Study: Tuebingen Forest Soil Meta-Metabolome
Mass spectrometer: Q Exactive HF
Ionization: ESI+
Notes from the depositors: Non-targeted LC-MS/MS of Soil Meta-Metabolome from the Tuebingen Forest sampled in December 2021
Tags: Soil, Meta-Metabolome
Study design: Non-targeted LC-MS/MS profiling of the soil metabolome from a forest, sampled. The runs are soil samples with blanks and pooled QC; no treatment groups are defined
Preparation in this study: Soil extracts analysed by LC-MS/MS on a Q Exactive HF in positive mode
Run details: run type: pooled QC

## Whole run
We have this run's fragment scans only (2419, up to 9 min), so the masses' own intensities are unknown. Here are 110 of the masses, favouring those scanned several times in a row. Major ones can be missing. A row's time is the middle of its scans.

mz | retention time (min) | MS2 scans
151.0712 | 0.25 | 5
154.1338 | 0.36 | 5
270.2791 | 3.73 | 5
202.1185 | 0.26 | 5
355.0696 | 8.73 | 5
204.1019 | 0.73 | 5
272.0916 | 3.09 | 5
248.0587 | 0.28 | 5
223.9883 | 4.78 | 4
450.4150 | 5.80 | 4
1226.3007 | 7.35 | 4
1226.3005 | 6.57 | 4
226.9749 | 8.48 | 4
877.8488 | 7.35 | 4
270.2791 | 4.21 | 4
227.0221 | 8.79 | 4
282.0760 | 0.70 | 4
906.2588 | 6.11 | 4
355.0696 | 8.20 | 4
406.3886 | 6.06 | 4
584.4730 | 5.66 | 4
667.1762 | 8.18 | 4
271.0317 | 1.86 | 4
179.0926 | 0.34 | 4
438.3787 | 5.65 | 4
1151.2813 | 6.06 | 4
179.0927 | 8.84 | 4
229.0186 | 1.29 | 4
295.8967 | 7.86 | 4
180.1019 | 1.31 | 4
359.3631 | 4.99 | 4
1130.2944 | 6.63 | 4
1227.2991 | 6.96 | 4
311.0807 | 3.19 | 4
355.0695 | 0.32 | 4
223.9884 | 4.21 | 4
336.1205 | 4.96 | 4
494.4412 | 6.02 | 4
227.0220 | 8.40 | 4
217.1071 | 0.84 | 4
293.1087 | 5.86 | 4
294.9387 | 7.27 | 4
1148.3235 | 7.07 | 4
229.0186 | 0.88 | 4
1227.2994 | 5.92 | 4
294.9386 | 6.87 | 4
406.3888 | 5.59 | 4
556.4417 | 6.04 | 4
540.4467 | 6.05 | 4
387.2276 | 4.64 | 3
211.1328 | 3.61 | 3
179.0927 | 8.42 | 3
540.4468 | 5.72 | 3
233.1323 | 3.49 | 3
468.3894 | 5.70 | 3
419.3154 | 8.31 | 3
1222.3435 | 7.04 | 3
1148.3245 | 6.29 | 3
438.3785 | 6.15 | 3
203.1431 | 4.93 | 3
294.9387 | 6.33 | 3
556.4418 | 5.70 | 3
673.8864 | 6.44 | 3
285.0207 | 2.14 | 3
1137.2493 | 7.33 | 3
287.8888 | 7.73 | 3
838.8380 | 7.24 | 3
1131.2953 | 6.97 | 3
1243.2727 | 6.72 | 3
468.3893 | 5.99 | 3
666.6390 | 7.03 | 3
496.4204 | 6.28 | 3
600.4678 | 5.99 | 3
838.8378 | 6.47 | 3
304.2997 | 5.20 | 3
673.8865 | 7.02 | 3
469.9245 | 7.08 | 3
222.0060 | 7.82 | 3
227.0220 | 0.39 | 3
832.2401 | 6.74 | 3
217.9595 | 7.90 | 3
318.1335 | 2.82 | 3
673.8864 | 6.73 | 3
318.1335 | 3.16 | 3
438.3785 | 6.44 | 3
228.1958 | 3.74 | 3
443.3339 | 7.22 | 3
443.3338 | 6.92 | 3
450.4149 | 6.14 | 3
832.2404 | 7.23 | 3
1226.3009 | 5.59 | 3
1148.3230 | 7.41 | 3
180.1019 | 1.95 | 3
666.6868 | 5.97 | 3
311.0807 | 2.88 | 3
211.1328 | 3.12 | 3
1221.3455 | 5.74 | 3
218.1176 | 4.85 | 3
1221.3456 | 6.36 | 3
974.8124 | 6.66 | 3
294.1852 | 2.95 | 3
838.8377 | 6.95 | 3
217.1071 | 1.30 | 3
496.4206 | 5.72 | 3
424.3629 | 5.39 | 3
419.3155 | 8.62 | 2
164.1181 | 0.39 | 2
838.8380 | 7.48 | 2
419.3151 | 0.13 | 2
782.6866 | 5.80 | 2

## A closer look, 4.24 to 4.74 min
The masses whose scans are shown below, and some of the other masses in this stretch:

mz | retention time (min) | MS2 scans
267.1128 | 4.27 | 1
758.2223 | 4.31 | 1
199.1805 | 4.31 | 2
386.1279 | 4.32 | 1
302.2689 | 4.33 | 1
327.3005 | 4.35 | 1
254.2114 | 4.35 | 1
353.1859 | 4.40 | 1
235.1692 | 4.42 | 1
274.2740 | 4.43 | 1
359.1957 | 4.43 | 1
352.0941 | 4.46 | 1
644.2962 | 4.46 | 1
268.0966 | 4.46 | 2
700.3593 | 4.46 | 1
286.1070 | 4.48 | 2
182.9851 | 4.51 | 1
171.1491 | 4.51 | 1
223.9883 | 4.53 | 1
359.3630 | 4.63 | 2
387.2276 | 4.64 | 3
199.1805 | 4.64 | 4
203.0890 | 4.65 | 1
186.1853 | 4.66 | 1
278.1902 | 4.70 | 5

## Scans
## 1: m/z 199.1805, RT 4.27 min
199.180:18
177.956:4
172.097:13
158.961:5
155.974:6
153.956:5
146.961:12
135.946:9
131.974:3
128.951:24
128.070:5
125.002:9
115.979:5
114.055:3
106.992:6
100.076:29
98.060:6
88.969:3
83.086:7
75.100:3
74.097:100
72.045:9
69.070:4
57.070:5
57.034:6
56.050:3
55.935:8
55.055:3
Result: Assigned product ions: 100.076 C5H10NO+, 98.060 C5H8NO+, 83.086 C6H11+, 74.097 C4H12N+, 72.045 C3H6NO+, 57.034 C3H5O+. Ion C11H23N2O+, likely [M+H]+ of C11H22N2O; structure open. Class: Organic carbonic acids and derivatives.
Possible structures for C11H22N2O [M+H]+ (probability):
  0.45 3-cyclohexyl-1,1-diethylurea, CCN(CC)C(=O)NC1CCCCC1
  0.55 none of these

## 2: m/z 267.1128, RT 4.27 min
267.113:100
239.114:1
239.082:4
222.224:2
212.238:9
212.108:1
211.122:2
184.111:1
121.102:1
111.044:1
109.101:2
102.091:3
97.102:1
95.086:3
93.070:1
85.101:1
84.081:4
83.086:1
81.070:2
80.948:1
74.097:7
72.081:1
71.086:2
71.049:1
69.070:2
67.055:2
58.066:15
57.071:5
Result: Losses from the precursor: C2H4 to 239.082. Fragment formulas: 239.082 C14H11N2O2+, 81.070 C6H9+, 69.070 C5H9+, 67.055 C5H7+, 58.066 C3H8N+, 57.071 C4H9+. Tentative composition C16H15N2O2+.

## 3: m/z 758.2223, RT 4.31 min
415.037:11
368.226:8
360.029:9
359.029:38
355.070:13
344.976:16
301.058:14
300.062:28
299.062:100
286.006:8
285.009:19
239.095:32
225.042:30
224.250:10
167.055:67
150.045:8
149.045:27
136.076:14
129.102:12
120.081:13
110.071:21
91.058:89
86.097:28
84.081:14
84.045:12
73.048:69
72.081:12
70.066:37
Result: Likely siloxane background ion.

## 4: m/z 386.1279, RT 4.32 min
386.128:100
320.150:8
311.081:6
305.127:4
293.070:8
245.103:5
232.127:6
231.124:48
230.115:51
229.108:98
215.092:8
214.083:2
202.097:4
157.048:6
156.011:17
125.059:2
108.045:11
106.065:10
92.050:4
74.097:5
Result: Peaks explained: 231.124 C12H15N4O+, 229.108 C12H13N4O+. Ion C18H20N5O3S+, likely [M+H]+ of C18H19N5O3S; structure open. Class: Benzene and substituted derivatives.
Possible structures for C18H19N5O3S [M+H]+ (probability):
  0.11 Nc1ccc(S(=O)(=O)Nc2nc3ccccc3nc2N2CCOCC2)cc1
  0.89 none of these

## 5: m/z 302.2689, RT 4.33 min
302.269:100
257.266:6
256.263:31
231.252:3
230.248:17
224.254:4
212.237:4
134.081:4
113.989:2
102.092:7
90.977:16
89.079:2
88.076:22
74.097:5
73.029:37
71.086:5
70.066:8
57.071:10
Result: Losses from the precursor: CH2O2 to 256.263. Assigned ions: 256.263 C16H34NO+, 230.248 C14H32NO+, 88.076 C4H10NO+, 73.029 C3H5O2+, 70.066 C4H8N+, 57.071 C4H9+. Ion C17H36NO3+, likely [M+H]+ of C17H35NO3; structure open.

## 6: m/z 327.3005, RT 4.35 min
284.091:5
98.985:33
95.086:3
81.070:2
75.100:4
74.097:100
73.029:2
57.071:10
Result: Peaks explained: 74.097 C4H12N+, 57.071 C4H9+. Ion formula C19H39N2O2+; adduct and structure open.

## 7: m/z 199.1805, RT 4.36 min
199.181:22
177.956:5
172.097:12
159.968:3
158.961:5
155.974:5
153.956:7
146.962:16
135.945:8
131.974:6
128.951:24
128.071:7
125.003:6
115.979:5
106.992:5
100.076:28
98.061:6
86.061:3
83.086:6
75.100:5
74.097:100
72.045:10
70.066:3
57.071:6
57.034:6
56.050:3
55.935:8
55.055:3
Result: Fragments: 100.076 C5H10NO+, 98.061 C5H8NO+, 83.086 C6H11+, 74.097 C4H12N+, 72.045 C3H6NO+, 57.034 C3H5O+. Ion C11H23N2O+, likely [M+H]+ of C11H22N2O; structure open. Class: Organic carbonic acids and derivatives.
Possible structures for C11H22N2O [M+H]+ (probability):
  0.45 3-cyclohexyl-1,1-diethylurea, CCN(CC)C(=O)NC1CCCCC1
  0.55 none of these

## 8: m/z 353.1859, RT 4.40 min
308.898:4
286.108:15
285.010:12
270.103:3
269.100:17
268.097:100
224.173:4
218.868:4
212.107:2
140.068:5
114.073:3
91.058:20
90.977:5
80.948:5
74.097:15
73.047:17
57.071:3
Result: Fragment formulas: 268.097 C16H14NO3+, 74.097 C4H12N+. Ion C21H25N2O3+, likely [M+H]+ of C21H24N2O3; structure open.
Possible structures for C21H24N2O3 [M+H]+ (probability):
  0.40 O=C(c1cc2cc3c4c(c2oc1=O)CCCN4CCC3)N1CCCCC1
  0.60 none of these

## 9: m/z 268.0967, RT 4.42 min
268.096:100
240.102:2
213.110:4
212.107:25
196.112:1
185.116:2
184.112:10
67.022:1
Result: Ion formula C16H14NO3+; adduct and structure open.

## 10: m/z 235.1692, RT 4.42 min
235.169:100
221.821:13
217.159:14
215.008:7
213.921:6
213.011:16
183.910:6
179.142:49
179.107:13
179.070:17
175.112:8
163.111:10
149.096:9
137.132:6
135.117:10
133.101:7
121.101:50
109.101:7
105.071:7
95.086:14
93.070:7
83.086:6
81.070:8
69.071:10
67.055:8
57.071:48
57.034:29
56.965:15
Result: Losses from the precursor: H2O to 217.159, C4H8 to 179.107. Ion C15H23O2+, likely [M+H]+ of C15H22O2; structure open.

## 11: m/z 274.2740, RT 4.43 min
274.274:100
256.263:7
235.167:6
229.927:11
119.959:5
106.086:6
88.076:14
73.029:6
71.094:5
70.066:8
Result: Assigned product ions: 106.086 C4H12NO2+, 88.076 C4H10NO+, 73.029 C3H5O2+, 70.066 C4H8N+. Ion formula C16H36NO2+; adduct and structure open.

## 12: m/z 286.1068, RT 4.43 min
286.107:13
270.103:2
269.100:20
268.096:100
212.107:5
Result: Losses from the precursor: H2O to 268.096. Ion formula C16H16NO4+; adduct and structure open.

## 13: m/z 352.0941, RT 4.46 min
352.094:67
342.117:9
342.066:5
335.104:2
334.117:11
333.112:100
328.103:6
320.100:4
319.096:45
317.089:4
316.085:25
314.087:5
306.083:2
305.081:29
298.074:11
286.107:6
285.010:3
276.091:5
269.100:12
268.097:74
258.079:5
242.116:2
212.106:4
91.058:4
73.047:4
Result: Tentative composition C18H19KNO4+.

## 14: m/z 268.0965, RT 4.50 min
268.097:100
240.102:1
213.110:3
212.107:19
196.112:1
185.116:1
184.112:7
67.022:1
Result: Assigned product ions: 212.107 C14H14NO+, 184.112 C13H14N+. Ion formula C16H14NO3+; adduct and structure open. Class: Coumarins and derivatives.

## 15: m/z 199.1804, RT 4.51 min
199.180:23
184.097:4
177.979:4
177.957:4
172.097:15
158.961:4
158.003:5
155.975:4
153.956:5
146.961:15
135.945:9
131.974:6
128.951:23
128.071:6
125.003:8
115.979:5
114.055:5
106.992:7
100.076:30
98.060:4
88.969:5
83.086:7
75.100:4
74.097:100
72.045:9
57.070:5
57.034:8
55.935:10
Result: Fragments: 100.076 C5H10NO+, 83.086 C6H11+, 74.097 C4H12N+, 72.045 C3H6NO+, 57.070 C4H9+, 57.034 C3H5O+. Ion C11H23N2O+, likely [M+H]+ of C11H22N2O; structure open. Class: Organic carbonic acids and derivatives.
Possible structures for C11H22N2O [M+H]+ (probability):
  0.45 3-cyclohexyl-1,1-diethylurea, CCN(CC)C(=O)NC1CCCCC1
  0.55 none of these

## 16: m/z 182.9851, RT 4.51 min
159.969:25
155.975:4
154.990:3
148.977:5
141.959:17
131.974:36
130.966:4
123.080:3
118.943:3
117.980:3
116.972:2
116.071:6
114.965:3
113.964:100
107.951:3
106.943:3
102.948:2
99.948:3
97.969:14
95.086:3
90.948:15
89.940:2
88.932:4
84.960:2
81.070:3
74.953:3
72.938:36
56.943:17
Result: Likely inorganic or metal-containing ion.

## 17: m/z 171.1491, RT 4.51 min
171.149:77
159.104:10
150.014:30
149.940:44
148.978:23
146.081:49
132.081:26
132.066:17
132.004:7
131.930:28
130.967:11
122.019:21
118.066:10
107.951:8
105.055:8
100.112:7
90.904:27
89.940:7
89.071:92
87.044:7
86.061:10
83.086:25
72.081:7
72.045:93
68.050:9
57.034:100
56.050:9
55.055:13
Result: Fragment formulas: 89.071 C3H9N2O+, 72.045 C3H6NO+, 57.034 C3H5O+. Ion C9H19N2O+, likely [M+H]+ of C9H18N2O; structure open.

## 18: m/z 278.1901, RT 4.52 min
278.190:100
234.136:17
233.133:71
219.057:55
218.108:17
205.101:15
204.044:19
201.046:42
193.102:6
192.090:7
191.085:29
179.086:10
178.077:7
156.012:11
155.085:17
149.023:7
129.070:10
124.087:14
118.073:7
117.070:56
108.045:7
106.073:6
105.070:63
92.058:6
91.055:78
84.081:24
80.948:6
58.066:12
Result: Assigned ions: 233.133 C18H17+, 105.070 C8H9+, 91.055 C7H7+. Ion formula C20H24N+; adduct and structure open.

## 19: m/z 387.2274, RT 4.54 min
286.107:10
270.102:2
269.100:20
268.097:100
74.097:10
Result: Tentative composition C22H31N2O4+. This scan alone may not settle the call. Some main peaks are unassigned, so the spectrum may be mixed.

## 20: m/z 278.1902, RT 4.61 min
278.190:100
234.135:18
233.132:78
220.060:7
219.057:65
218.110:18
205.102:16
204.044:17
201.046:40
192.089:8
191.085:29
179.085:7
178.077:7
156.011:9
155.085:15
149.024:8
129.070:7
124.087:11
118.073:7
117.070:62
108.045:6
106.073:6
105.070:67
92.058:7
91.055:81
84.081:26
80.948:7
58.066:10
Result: Fragment formulas: 233.132 C18H17+, 191.085 C15H11+, 117.070 C9H9+, 105.070 C8H9+, 91.055 C7H7+, 84.081 C5H10N+. Ion formula C20H24N+; adduct and structure open. Class: Dibenzocycloheptenes.

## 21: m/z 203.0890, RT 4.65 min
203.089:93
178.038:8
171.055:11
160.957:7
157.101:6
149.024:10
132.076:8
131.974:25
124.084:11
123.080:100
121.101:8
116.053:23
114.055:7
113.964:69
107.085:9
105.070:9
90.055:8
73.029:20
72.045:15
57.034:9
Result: Small ions: 105.070 C8H9+, 72.045 C3H6NO+. No confident formula. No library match.

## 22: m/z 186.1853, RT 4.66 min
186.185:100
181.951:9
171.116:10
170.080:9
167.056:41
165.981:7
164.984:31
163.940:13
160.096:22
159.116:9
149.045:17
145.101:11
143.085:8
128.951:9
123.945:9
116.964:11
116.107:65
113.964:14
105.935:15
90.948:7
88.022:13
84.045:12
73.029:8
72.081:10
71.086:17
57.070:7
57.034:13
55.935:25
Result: Assigned ions: 116.107 C6H14NO+, 72.081 C4H10N+, 71.086 C5H11+, 57.070 C4H9+, 57.034 C3H5O+. Ion C11H24NO+, likely [M+H]+ of C11H23NO; structure open.

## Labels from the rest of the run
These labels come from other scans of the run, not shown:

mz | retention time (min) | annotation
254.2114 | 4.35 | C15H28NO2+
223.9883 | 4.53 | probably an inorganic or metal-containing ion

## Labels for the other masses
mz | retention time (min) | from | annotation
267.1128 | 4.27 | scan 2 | tentatively C16H15N2O2+
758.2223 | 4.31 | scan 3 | probably a siloxane background ion
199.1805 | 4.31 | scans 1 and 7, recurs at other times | probably C11H22N2O [M+H]+ (perhaps background, or a peak's tail)
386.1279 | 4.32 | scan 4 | probably C18H19N5O3S [M+H]+
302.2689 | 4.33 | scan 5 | probably C17H35NO3 [M+H]+
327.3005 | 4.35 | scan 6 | C19H39N2O2+
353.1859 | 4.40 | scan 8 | probably C21H24N2O3 [M+H]+
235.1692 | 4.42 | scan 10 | probably C15H22O2 [M+H]+
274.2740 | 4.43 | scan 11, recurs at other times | C16H36NO2+ (perhaps background, or a peak's tail)
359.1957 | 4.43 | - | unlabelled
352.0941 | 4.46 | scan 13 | tentatively C18H19KNO4+
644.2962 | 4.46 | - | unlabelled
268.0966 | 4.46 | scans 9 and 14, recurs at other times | C16H14NO3+ (perhaps background, or a peak's tail)
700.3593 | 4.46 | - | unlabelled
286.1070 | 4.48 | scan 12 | probably C16H16NO4+
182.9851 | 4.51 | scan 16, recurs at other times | probably an inorganic or metal-containing ion (perhaps background, or a peak's tail)
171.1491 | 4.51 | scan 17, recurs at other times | probably C9H18N2O [M+H]+ (perhaps background, or a peak's tail)
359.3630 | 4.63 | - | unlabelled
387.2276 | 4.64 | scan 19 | tentatively C22H31N2O4+ (the spectrum may be mixed)
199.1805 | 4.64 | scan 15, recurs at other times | probably C11H22N2O [M+H]+ (perhaps background, or a peak's tail)
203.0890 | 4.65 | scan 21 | unlabelled
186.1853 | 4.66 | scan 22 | probably C11H23NO [M+H]+
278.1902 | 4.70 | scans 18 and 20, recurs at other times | C20H24N+ (perhaps background, or a peak's tail)